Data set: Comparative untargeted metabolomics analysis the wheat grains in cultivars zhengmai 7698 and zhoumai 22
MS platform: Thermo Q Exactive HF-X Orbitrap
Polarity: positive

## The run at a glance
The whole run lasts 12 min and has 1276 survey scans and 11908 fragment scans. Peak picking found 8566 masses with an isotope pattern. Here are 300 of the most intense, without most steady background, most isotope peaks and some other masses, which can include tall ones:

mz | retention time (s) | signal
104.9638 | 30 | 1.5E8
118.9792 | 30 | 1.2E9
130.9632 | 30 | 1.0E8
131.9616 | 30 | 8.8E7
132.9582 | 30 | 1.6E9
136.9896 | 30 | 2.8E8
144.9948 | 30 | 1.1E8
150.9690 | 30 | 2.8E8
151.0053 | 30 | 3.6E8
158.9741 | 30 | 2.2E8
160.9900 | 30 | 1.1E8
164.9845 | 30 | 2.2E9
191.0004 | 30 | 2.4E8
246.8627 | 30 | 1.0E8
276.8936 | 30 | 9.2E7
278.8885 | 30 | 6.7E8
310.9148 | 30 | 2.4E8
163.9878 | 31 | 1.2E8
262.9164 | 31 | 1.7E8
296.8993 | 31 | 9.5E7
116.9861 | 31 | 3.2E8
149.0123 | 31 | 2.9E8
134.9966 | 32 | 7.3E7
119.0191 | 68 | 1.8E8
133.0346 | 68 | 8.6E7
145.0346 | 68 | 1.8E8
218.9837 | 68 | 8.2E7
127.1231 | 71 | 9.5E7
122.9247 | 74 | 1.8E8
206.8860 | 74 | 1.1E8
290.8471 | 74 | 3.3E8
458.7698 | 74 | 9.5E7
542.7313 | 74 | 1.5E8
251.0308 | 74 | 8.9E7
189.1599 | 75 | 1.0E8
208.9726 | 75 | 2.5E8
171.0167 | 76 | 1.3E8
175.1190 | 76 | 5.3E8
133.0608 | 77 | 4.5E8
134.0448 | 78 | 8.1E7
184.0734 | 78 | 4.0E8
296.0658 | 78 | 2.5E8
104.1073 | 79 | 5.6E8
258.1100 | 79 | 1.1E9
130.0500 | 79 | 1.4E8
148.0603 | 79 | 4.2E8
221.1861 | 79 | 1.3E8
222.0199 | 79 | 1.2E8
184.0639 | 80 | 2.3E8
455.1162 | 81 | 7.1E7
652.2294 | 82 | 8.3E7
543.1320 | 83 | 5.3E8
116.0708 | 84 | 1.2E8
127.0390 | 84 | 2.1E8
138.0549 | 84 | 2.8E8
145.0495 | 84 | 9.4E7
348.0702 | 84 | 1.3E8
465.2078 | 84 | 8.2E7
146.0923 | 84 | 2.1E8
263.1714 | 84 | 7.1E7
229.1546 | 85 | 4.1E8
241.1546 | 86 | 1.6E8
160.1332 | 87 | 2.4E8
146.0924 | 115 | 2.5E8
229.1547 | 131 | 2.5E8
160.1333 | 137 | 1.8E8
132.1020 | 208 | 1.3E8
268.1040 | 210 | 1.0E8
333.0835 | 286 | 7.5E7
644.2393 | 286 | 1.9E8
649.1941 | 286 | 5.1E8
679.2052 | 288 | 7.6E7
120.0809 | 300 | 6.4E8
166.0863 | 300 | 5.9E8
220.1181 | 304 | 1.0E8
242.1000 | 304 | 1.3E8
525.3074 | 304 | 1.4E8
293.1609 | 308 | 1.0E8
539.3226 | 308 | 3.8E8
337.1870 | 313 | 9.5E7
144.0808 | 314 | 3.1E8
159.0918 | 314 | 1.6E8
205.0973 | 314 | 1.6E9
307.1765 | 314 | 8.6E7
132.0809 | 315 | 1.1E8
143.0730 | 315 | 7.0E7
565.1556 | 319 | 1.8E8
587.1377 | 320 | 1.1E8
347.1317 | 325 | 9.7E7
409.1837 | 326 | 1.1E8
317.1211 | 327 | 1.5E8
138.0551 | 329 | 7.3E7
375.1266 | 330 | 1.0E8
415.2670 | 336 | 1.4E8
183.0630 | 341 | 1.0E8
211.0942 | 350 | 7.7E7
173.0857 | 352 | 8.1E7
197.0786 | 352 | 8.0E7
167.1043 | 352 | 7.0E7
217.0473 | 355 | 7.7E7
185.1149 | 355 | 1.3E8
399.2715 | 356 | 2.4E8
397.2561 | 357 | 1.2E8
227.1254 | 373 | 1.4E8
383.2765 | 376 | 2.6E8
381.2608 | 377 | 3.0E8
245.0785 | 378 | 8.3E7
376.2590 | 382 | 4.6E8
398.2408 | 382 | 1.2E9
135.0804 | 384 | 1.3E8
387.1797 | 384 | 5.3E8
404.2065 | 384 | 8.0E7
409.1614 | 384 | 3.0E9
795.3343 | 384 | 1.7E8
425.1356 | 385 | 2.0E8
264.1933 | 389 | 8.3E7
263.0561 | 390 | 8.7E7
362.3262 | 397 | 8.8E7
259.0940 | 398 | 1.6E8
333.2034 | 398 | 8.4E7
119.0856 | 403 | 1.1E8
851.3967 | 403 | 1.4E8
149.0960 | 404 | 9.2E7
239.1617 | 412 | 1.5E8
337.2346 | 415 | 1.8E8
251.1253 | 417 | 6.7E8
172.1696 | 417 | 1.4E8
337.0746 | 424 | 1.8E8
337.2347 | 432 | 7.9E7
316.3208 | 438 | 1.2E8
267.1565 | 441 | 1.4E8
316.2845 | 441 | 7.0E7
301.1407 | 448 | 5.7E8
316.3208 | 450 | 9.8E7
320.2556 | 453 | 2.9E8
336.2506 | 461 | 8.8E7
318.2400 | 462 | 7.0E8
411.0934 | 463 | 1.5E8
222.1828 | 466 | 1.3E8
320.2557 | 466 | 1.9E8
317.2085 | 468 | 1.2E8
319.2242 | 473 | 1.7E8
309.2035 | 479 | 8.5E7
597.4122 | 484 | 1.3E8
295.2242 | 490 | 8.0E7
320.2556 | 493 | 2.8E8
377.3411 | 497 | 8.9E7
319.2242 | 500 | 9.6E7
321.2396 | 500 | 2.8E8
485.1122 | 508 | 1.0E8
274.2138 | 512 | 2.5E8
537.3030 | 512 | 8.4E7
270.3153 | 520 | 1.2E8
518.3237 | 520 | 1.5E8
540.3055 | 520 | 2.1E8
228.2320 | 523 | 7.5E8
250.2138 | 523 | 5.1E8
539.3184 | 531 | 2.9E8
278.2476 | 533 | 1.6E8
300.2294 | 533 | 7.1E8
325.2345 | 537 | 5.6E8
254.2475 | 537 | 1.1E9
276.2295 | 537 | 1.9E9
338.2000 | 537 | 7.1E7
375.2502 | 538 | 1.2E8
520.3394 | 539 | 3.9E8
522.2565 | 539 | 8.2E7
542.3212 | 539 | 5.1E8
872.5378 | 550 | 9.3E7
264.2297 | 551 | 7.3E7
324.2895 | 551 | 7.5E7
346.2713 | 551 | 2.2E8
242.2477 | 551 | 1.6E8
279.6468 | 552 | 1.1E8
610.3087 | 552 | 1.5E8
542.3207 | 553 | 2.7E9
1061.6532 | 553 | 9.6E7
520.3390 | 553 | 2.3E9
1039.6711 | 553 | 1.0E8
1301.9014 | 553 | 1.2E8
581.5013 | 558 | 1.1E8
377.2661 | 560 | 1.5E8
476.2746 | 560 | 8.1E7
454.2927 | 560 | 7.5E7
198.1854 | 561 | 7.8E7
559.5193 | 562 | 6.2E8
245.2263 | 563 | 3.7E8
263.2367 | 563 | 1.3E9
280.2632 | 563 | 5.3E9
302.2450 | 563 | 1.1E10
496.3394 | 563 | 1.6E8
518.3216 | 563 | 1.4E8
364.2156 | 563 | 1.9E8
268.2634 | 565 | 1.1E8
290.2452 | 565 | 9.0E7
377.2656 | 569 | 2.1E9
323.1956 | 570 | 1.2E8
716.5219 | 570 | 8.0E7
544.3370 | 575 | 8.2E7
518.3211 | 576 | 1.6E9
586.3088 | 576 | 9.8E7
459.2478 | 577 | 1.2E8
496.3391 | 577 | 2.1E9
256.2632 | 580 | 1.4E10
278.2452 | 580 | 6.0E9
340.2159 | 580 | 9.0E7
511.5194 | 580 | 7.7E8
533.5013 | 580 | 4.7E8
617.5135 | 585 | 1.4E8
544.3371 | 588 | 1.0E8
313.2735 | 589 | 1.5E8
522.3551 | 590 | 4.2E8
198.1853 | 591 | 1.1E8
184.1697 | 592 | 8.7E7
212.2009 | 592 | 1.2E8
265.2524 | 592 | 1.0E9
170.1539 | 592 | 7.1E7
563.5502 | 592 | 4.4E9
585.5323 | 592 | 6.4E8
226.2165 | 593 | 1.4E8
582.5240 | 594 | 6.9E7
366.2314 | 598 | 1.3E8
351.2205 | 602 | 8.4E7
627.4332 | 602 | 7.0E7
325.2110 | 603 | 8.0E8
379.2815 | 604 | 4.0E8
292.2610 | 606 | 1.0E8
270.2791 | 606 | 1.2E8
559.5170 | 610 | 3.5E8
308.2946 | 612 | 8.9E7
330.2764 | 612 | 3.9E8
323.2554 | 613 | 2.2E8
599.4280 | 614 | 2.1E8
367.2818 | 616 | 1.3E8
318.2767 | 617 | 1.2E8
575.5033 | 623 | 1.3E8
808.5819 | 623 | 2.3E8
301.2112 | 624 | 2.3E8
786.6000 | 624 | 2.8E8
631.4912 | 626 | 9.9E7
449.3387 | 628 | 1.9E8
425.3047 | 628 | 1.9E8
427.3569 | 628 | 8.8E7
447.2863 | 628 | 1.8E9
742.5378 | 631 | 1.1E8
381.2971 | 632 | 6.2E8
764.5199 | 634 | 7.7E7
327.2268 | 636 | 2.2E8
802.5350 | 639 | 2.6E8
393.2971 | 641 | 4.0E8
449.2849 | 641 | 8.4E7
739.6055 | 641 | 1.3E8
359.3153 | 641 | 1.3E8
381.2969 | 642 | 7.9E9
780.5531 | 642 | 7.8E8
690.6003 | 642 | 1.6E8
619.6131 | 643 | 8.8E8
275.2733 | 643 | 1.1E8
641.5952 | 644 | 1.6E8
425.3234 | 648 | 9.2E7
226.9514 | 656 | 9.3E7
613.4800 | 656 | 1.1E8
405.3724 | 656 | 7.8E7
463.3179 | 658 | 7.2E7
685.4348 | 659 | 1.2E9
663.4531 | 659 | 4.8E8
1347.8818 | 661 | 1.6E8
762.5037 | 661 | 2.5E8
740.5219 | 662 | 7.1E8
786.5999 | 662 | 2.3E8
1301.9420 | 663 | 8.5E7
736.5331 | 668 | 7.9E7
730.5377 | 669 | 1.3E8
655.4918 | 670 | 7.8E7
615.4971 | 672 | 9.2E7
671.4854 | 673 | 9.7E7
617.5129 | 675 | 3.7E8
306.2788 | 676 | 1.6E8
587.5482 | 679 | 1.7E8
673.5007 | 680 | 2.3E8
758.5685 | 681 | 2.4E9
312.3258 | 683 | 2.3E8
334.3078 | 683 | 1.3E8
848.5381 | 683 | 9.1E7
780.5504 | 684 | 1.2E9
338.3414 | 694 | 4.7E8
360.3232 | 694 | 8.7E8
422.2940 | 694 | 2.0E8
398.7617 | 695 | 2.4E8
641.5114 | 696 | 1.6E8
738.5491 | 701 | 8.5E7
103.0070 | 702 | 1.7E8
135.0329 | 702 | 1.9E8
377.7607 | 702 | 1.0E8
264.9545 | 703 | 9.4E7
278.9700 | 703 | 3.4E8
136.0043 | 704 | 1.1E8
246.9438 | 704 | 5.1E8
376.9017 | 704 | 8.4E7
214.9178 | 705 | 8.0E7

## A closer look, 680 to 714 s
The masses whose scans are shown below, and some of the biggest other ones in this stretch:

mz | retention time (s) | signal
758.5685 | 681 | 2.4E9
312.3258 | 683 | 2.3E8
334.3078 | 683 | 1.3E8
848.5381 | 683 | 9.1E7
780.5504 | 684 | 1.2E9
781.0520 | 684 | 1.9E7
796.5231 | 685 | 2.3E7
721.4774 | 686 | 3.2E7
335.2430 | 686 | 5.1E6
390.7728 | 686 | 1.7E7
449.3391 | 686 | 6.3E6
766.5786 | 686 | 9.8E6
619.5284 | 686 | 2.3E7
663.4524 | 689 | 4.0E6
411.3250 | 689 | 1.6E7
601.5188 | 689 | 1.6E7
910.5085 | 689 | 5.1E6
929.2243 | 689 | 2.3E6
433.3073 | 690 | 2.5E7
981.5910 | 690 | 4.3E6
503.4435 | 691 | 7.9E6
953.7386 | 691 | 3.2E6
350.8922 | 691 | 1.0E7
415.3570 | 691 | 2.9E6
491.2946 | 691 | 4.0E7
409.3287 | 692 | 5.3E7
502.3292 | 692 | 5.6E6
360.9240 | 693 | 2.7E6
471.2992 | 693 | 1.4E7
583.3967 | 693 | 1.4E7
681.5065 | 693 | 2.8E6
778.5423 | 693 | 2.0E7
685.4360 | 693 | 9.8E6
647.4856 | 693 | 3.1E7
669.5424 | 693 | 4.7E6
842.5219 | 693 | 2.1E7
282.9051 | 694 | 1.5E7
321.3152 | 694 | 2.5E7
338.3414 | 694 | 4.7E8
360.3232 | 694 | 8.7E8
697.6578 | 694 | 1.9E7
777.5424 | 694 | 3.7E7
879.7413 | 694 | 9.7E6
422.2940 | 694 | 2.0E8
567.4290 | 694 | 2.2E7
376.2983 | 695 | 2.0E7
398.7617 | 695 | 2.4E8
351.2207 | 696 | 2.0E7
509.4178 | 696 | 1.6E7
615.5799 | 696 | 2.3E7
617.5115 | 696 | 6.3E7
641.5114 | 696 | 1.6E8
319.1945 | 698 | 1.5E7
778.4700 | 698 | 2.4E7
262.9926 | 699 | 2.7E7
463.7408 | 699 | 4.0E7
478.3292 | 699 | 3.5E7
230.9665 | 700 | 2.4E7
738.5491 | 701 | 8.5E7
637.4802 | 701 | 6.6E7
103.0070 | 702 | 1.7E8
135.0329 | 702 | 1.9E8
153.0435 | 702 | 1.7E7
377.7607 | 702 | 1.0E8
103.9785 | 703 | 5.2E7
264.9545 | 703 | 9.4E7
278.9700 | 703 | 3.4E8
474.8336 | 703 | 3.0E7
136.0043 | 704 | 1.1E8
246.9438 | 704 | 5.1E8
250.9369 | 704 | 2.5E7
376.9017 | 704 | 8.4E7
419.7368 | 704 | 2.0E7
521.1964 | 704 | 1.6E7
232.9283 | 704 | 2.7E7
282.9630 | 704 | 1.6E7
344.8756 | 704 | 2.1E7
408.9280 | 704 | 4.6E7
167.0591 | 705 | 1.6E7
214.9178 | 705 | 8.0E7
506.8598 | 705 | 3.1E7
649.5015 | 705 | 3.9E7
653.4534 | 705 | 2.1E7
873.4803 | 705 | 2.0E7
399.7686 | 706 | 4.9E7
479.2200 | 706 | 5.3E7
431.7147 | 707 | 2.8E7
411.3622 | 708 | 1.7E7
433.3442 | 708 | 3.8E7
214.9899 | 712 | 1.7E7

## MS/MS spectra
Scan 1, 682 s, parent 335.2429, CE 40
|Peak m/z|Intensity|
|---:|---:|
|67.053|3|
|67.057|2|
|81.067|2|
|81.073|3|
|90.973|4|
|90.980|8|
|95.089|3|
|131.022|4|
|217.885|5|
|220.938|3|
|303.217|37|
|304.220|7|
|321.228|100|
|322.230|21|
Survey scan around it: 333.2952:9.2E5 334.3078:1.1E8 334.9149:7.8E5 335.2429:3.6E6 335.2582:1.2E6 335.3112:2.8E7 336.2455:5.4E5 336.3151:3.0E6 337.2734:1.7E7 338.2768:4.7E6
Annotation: Neutral losses: CH4O to 303.217. Formula candidates: C17H35O6+ 0.27. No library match. The spectrum may be mixed.

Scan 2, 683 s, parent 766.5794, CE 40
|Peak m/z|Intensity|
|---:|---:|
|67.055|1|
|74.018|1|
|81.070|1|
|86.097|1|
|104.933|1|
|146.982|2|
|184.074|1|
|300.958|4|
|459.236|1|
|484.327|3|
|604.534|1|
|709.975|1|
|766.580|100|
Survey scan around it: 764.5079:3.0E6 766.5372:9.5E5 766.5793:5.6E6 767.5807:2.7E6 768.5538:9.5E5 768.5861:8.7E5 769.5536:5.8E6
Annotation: Small ions: 86.097 C5H12N+, 81.070 C6H9+, 67.055 C5H7+. No confident formula. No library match.

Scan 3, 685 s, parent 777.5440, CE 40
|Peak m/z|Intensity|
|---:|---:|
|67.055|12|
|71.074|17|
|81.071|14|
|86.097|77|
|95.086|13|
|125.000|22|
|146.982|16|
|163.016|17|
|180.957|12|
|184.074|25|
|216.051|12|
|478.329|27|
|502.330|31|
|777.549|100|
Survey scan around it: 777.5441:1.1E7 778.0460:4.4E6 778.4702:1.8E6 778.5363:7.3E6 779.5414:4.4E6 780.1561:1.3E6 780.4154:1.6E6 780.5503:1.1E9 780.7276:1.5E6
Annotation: Likely multiply charged ion. This ion alone may not settle the call.

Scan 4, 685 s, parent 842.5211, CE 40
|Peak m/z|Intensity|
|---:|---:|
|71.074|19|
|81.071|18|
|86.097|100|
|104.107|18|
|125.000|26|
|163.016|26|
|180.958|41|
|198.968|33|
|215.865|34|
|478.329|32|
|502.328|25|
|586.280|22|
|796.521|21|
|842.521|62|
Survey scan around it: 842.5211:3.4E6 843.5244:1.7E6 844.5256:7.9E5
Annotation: Neutral losses: CH2O2 to 796.521. Small ions: 104.107 C5H14NO+, 86.097 C5H12N+, 81.071 C6H9+. Often a marker: 104.107 (choline); isomers are possible. No confident formula. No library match.

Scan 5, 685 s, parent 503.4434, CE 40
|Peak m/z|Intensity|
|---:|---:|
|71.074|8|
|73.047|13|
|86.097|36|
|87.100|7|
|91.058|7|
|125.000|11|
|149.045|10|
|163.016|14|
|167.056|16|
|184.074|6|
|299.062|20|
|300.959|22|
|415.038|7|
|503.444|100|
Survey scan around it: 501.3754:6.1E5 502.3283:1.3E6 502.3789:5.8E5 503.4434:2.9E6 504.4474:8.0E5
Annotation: Likely siloxane background ion. This scan alone may not settle the call.

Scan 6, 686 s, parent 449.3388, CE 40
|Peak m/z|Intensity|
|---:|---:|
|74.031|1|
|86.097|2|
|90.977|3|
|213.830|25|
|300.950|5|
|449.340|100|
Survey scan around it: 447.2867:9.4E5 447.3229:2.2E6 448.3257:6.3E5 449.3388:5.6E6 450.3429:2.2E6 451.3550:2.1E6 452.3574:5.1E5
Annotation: Composition C29H46NaO2+; not identified further. This ion alone may not settle the call.

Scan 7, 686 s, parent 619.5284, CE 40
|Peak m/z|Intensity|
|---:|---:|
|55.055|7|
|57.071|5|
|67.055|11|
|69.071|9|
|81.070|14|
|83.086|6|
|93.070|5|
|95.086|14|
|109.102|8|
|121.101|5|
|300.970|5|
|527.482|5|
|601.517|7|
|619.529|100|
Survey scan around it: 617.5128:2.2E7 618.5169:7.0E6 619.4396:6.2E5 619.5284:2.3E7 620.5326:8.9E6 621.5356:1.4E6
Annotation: Likely formula C39H70O5 ([M+H]+, ion C39H71O5+).
Annotated peaks: 55.055 C4H7+; 57.071 C4H9+; 67.055 C5H7+; 69.071 C5H9+; 81.070 C6H9+; 83.086 C6H11+; 93.070 C7H9+; 95.086 C7H11+; 109.102 C8H13+; 121.101 C9H13+; 527.482 C36H63O2+; 619.529 precursor

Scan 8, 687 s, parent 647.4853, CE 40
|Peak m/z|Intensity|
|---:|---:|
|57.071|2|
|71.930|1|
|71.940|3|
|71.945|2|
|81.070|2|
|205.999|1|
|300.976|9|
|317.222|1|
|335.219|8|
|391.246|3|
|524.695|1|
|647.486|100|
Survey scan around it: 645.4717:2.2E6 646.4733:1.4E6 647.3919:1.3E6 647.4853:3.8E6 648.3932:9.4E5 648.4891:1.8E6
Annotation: Small ions: 81.070 C6H9+, 57.071 C4H9+. No confident formula. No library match.

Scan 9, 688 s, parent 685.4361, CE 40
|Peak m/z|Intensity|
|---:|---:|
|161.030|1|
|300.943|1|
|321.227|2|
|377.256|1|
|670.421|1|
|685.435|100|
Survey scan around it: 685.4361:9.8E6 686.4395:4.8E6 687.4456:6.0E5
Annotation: Composition C42H63NaO4P+; not identified further. This ion alone may not settle the call.

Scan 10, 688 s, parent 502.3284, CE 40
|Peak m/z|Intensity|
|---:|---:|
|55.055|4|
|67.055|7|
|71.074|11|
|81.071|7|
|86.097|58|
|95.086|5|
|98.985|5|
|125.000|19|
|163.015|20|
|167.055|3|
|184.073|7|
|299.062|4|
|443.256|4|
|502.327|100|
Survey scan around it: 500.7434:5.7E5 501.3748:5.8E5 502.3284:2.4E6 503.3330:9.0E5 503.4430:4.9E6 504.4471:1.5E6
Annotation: Formula candidates: C26H49NO6P+ 0.50. Top candidate: [M+H]+ of C26H48NO6P. Under C26H49NO6P+: fragment formulas: 443.256 C23H40O6P+, 184.073 C5H15NO4P+, 163.015 C5H8O4P+, 125.000 C2H6O4P+, 98.985 H4O4P+, 95.086 C7H11+, 86.097 C5H12N+, 81.071 C6H9+, 67.055 C5H7+, 55.055 C4H7+. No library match.

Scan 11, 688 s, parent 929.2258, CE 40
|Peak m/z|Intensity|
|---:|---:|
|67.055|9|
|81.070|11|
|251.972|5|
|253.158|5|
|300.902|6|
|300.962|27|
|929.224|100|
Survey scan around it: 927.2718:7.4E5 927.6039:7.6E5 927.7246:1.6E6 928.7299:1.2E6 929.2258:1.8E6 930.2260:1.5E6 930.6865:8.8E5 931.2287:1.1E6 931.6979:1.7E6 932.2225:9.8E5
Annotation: Small ions: 81.070 C6H9+, 67.055 C5H7+. No confident formula. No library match.

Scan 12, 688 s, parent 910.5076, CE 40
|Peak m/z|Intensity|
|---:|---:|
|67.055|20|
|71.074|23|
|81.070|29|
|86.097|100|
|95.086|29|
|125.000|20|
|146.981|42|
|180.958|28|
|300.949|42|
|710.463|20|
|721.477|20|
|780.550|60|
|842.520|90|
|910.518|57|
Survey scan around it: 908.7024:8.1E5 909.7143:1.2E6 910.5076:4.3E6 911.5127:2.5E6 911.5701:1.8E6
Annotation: Small ions: 95.086 C7H11+, 86.097 C5H12N+, 81.070 C6H9+, 67.055 C5H7+. Often a marker: 86.097 (leucine or isoleucine immonium); isomers are possible. No confident formula. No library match.

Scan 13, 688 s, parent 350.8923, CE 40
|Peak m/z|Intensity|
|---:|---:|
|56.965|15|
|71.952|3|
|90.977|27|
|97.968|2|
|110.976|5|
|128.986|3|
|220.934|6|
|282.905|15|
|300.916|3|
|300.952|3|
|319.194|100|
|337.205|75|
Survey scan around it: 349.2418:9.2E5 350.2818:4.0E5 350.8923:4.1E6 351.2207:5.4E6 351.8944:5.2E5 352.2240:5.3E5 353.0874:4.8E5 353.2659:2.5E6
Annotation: Likely inorganic or metal-containing ion. The spectrum may be mixed.

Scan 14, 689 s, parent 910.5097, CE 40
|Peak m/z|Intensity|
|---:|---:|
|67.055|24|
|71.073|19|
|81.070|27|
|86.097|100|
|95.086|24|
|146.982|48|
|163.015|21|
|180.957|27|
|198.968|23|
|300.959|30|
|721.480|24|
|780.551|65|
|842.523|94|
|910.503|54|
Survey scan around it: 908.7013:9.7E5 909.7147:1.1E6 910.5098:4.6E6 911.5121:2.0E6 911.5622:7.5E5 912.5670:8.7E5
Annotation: Small ions: 95.086 C7H11+, 86.097 C5H12N+, 81.070 C6H9+, 67.055 C5H7+. No confident formula. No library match.

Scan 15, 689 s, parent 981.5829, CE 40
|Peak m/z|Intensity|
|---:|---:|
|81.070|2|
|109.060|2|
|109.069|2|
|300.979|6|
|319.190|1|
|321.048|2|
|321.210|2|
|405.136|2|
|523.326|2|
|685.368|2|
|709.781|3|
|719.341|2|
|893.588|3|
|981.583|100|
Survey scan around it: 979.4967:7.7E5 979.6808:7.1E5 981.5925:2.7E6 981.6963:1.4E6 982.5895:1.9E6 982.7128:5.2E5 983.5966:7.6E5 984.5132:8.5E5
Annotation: Small ions: 81.070 C6H9+. No confident formula. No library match.

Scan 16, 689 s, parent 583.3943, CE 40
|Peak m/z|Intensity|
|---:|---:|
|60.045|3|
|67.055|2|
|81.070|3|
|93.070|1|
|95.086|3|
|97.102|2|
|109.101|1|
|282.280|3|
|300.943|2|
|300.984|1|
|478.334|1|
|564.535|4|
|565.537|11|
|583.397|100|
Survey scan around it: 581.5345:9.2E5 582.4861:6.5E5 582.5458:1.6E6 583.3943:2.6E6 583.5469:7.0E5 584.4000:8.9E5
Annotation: Small ions: 109.101 C8H13+, 97.102 C7H13+, 95.086 C7H11+, 93.070 C7H9+, 81.070 C6H9+, 67.055 C5H7+, 60.045 C2H6NO+. No confident formula. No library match.

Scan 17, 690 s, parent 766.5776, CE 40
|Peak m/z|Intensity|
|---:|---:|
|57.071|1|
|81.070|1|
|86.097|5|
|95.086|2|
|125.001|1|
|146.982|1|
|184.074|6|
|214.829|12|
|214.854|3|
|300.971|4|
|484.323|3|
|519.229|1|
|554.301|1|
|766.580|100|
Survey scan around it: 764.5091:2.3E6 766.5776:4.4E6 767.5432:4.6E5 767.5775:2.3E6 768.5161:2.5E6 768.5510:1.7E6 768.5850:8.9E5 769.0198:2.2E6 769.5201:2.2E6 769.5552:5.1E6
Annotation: Small ions: 95.086 C7H11+, 86.097 C5H12N+, 81.070 C6H9+, 57.071 C4H9+. No confident formula. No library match.

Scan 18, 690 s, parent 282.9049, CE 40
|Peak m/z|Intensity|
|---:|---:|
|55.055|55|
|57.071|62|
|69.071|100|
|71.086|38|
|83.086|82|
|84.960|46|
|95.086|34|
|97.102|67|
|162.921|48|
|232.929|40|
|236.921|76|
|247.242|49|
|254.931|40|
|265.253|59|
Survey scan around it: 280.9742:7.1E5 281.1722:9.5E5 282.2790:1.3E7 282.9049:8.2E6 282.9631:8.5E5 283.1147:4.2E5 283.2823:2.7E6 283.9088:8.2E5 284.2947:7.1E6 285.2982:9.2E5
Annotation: Small ions: 71.086 C5H11+, 69.071 C5H9+, 57.071 C4H9+, 55.055 C4H7+. No confident formula. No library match. The spectrum may be mixed.

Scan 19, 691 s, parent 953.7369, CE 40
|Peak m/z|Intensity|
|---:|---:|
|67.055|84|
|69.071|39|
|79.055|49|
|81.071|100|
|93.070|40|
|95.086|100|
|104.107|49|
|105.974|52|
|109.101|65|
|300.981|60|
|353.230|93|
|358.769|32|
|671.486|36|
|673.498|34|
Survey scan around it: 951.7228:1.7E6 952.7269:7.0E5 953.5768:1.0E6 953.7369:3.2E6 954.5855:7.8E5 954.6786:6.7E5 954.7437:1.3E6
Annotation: Tentative composition C57H100NaO9+.

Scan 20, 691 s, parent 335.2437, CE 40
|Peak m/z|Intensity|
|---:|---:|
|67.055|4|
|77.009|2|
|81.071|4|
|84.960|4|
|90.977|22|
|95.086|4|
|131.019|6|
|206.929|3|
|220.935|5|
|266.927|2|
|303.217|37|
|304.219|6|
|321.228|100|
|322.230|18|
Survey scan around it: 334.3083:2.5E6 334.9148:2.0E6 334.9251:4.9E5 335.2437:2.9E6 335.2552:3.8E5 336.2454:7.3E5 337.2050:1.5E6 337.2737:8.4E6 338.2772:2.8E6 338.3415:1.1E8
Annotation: Formula candidates: C17H35O6+ 0.57. Top candidate: [M+H]+ of C17H34O6. Under C17H35O6+: fragment formulas: 321.228 C16H33O6+, 303.217 C16H31O5+. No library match.

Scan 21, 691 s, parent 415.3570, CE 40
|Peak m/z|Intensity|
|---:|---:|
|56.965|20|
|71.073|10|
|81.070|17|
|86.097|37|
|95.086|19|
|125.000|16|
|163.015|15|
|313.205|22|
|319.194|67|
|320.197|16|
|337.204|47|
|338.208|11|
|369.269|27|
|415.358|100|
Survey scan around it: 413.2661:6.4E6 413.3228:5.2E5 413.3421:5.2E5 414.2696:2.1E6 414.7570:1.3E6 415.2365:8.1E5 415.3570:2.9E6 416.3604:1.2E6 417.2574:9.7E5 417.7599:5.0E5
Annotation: Small ions: 95.086 C7H11+, 86.097 C5H12N+, 81.070 C6H9+. No confident formula. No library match.

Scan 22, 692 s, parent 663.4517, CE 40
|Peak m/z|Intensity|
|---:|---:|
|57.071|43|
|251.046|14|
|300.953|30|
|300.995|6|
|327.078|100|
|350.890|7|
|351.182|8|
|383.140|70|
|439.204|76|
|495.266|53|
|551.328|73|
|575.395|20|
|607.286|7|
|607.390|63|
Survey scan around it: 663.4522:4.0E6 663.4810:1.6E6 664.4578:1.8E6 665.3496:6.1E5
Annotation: Neutral losses: C4H8 to 607.390. Small ions: 57.071 C4H9+. No confident formula. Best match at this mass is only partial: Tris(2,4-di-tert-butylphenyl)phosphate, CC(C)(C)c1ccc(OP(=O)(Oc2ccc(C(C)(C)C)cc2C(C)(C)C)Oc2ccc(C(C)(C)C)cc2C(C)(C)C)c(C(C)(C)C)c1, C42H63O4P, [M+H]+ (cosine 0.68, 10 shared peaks).

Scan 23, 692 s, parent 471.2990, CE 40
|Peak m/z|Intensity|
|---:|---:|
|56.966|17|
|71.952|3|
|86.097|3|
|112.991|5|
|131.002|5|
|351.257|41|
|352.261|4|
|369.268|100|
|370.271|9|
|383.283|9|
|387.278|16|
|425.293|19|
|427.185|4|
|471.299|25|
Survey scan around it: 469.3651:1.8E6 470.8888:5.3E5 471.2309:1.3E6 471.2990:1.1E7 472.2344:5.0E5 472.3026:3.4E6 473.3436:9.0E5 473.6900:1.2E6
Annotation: Neutral losses: CH2O2 to 425.293. Formula candidates: C24H44N2O5P+ 0.11. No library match.

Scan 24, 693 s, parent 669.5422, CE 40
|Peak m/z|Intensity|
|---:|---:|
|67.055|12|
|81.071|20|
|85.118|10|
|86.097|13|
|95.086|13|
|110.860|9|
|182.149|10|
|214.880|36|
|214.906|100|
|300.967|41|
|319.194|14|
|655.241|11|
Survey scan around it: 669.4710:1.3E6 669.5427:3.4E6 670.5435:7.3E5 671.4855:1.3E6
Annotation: Small ions: 95.086 C7H11+, 86.097 C5H12N+, 81.071 C6H9+, 67.055 C5H7+. No confident formula. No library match.

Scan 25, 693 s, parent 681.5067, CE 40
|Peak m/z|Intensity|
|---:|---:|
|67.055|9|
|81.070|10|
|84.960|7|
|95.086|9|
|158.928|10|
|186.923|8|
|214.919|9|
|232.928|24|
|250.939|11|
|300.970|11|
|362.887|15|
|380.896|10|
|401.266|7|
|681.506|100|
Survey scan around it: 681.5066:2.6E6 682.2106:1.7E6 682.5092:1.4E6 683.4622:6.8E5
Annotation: Small ions: 95.086 C7H11+, 81.070 C6H9+, 67.055 C5H7+. No confident formula. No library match.

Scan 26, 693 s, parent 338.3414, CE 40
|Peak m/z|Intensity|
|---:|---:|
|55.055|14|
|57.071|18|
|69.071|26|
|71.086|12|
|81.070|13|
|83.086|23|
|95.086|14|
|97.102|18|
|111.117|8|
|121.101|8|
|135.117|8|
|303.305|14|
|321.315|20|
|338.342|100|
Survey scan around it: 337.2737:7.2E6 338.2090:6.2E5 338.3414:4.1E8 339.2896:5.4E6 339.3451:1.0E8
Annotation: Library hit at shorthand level: FA 22:1 amide | C22H43NO | [M+H]+. The chain is known only by its carbons and double bonds.
Annotated peaks: 55.055 C4H7+; 57.071 C4H9+; 69.071 C5H9+; 71.086 C5H11+; 81.070 C6H9+; 83.086 C6H11+; 95.086 C7H11+; 97.102 C7H13+; 111.117 C8H15+; 121.101 C9H13+; 135.117 C10H15+; 303.305 C22H39+; 321.315 C22H41O+; 338.342 precursor

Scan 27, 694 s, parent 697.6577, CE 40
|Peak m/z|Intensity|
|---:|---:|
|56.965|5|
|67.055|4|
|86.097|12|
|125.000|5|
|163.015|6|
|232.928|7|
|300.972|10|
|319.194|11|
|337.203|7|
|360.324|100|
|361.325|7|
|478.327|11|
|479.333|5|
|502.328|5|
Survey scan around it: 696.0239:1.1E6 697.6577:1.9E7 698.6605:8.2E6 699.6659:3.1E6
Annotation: Appears at about the same time as scan 26, and the two masses fit one molecule, C22H43NO, as [M+H]+ there and [2M+Na]+ here. So this ion is probably C44H86N2NaO2+.
Annotated peaks: 67.055 C5H7+; 86.097 C5H12N+; 360.324 C22H43NNaO+

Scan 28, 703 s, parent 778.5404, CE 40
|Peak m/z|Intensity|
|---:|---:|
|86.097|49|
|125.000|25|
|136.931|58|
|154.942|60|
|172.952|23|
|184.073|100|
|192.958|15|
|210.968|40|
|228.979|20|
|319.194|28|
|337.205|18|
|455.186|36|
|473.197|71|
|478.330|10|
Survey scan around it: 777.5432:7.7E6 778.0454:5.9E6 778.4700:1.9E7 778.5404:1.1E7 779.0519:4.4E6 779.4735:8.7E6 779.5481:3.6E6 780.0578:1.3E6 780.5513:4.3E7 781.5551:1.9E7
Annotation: Tentative composition C44H77NO8P+. This scan alone may not settle the call. The spectrum may be mixed.
Annotated peaks: 86.097 C5H12N+; 125.000 C2H6O4P+; 184.073 C5H15NO4P+; 228.979 C7H4NO6P+•; 319.194 C22H25NO+•; 337.205 C22H27NO2+•; 455.186 C22H32O8P+; 478.330 C24H49NO6P+

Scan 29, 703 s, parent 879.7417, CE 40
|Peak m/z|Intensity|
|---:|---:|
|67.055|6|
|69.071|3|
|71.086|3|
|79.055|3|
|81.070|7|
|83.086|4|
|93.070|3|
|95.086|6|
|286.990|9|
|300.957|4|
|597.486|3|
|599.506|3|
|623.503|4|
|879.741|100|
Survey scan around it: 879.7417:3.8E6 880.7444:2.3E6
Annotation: Composition C55H100NaO6+; not identified further.
Annotated peaks: 67.055 C5H7+; 69.071 C5H9+; 71.086 C5H11+; 79.055 C6H7+; 81.070 C6H9+; 83.086 C6H11+; 93.070 C7H9+; 95.086 C7H11+; 597.486 C37H66NaO4+; 599.506 C39H67O4+; 623.503 C39H68NaO4+; 879.741 precursor

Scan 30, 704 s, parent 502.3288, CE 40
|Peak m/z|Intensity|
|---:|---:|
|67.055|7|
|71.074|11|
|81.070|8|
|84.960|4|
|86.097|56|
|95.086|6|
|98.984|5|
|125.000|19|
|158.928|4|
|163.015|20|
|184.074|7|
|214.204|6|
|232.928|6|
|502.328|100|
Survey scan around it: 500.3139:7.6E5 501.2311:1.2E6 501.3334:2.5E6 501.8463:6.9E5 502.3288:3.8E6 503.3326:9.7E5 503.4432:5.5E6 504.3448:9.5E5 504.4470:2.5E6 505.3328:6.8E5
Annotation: Likely formula C26H48NO6P ([M+H]+, ion C26H49NO6P+).
Annotated peaks: 67.055 C5H7+; 81.070 C6H9+; 86.097 C5H12N+; 95.086 C7H11+; 98.984 H4O4P+; 125.000 C2H6O4P+; 163.015 C5H8O4P+; 184.074 C5H15NO4P+; 502.328 precursor

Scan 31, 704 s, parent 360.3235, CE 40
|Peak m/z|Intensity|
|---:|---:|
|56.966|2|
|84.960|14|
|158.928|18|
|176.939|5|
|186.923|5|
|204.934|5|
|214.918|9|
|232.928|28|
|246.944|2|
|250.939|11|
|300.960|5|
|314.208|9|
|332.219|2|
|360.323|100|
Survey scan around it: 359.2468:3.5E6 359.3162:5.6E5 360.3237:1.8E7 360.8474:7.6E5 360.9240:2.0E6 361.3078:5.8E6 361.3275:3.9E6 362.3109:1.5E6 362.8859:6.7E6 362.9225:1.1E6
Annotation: Elutes with scan 26, and the two masses fit one molecule, C22H43NO, as [M+H]+ there and [M+Na]+ here. The ion is then C22H43NNaO+.

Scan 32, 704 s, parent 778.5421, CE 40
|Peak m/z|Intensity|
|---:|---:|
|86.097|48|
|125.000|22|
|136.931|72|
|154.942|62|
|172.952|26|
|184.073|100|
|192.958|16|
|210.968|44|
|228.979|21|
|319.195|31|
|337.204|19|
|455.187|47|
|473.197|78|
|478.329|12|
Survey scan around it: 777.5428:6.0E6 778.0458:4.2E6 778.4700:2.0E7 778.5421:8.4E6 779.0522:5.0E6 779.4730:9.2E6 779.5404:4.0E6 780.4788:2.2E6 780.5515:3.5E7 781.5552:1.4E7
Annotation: Tentative composition C44H77NO8P+. This scan alone may not settle the call. The spectrum may be mixed.

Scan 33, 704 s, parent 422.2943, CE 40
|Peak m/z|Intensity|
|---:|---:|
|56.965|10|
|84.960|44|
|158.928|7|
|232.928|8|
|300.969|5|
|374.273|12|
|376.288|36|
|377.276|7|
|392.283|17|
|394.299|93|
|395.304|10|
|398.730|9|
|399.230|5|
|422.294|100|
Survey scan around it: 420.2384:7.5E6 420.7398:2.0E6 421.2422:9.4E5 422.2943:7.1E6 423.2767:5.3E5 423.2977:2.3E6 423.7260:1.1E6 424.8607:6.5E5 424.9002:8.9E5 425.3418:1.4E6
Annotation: Neutral losses: CO to 394.299, CH2O to 392.283, CH2O2 to 376.288. No confident formula. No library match.

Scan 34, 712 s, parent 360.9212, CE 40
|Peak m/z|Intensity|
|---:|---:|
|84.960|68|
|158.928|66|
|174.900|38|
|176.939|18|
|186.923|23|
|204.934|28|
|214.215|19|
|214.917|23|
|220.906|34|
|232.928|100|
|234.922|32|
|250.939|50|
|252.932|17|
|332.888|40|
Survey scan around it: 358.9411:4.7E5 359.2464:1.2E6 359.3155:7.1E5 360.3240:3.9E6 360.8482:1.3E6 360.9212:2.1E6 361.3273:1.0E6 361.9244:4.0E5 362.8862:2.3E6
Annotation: Likely inorganic or metal-containing ion. The spectrum may be mixed.

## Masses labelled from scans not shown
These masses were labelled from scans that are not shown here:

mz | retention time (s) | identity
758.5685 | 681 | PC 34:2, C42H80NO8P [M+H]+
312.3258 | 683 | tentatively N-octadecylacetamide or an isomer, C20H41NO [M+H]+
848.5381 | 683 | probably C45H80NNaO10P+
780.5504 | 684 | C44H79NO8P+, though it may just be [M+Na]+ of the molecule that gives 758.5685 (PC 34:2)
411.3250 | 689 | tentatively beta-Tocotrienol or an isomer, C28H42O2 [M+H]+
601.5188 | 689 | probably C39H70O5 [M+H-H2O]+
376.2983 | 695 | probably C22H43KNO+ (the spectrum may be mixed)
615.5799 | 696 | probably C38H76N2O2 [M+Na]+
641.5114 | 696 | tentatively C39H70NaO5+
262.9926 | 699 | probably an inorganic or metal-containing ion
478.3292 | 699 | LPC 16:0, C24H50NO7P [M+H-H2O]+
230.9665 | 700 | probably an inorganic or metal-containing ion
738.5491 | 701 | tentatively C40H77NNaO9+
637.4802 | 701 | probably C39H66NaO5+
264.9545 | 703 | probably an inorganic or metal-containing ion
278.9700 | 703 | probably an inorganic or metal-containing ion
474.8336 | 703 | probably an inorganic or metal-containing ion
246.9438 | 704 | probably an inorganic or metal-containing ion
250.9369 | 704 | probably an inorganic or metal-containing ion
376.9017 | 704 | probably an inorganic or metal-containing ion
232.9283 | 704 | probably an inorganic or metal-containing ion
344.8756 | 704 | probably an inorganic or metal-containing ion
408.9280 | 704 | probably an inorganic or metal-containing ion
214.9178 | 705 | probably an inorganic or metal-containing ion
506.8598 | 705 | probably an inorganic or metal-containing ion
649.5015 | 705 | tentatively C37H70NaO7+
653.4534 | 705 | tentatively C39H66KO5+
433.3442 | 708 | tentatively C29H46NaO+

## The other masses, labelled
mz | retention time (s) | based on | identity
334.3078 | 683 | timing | probably [M+Na]+ of the molecule that gives 312.3258 (tentatively N-octadecylacetamide or an isomer)
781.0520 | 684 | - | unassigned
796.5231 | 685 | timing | probably [M+K]+ of the molecule that gives 758.5685 (PC 34:2)
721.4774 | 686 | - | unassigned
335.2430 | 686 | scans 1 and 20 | unassigned
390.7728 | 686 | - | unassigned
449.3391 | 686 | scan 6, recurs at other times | probably C29H46NaO2+ (perhaps background, or a peak's tail)
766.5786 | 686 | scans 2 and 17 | unassigned
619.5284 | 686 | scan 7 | probably C39H70O5 [M+H]+
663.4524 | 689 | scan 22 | unassigned
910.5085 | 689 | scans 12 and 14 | unassigned
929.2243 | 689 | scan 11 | unassigned
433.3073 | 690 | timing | probably [M+Na]+ of the molecule that gives 411.3250 (tentatively beta-Tocotrienol or an isomer)
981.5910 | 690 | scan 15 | unassigned
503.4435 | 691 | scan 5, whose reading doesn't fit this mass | unassigned
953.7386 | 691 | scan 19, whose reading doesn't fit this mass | unassigned
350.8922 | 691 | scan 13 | probably an inorganic or metal-containing ion
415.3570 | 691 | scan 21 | unassigned
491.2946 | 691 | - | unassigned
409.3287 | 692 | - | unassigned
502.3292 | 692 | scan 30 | probably C26H48NO6P [M+H]+
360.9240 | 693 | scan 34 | probably an inorganic or metal-containing ion
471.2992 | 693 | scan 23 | unassigned
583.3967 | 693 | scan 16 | unassigned
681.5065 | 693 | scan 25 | unassigned
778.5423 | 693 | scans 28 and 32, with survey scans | probably an isotope peak of 777.5424, and not the ion that its scan alone suggests
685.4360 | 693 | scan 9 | probably C42H63NaO4P+
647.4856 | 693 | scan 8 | unassigned
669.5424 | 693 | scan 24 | unassigned
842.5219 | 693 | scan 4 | unassigned
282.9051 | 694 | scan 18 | unassigned
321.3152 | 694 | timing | probably [M+H-NH3]+ of the molecule that gives 338.3414 (putatively FA 22:1 amide), usually a lab contaminant
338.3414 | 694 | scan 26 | putatively FA 22:1 amide, C22H43NO [M+H]+, usually a lab contaminant
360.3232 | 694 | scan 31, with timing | probably [M+Na]+ of the molecule that gives 338.3414 (putatively FA 22:1 amide), usually a lab contaminant
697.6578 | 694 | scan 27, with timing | probably [2M+Na]+ of the molecule that gives 338.3414 (putatively FA 22:1 amide), usually a lab contaminant
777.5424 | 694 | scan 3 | probably a multiply charged ion
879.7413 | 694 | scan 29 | C55H100NaO6+
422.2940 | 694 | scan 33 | unassigned
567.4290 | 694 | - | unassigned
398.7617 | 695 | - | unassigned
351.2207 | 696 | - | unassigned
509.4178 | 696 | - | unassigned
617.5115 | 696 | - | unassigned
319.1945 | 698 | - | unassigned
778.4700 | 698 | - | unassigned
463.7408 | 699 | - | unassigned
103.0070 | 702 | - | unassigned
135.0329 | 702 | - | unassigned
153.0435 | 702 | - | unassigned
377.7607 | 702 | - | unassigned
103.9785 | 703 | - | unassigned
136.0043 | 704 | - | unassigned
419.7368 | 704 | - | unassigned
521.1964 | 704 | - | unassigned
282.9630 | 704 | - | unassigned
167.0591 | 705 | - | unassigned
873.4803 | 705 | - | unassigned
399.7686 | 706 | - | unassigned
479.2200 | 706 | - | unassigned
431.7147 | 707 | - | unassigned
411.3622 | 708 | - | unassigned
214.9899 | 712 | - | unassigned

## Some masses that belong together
- At 681 s, 2 masses probably come from one molecule, PC 34:2 (C42H80NO8P): 758.5685 [M+H]+ and 796.5231 [M+K]+.
- At 683 s, 2 masses probably come from one molecule, tentatively N-octadecylacetamide or an isomer (C20H41NO): 312.3258 [M+H]+ and 334.3078 [M+Na]+.
- At 689 s, 2 masses probably come from one molecule, tentatively beta-Tocotrienol or an isomer (C28H42O2): 411.3250 [M+H]+ and 433.3073 [M+Na]+.
- At 694 s, 4 masses probably come from one molecule, putatively FA 22:1 amide (C22H43NO), usually a lab contaminant: 338.3414 [M+H]+, 360.3232 [M+Na]+, 697.6578 [2M+Na]+ and 321.3152 [M+H-NH3]+.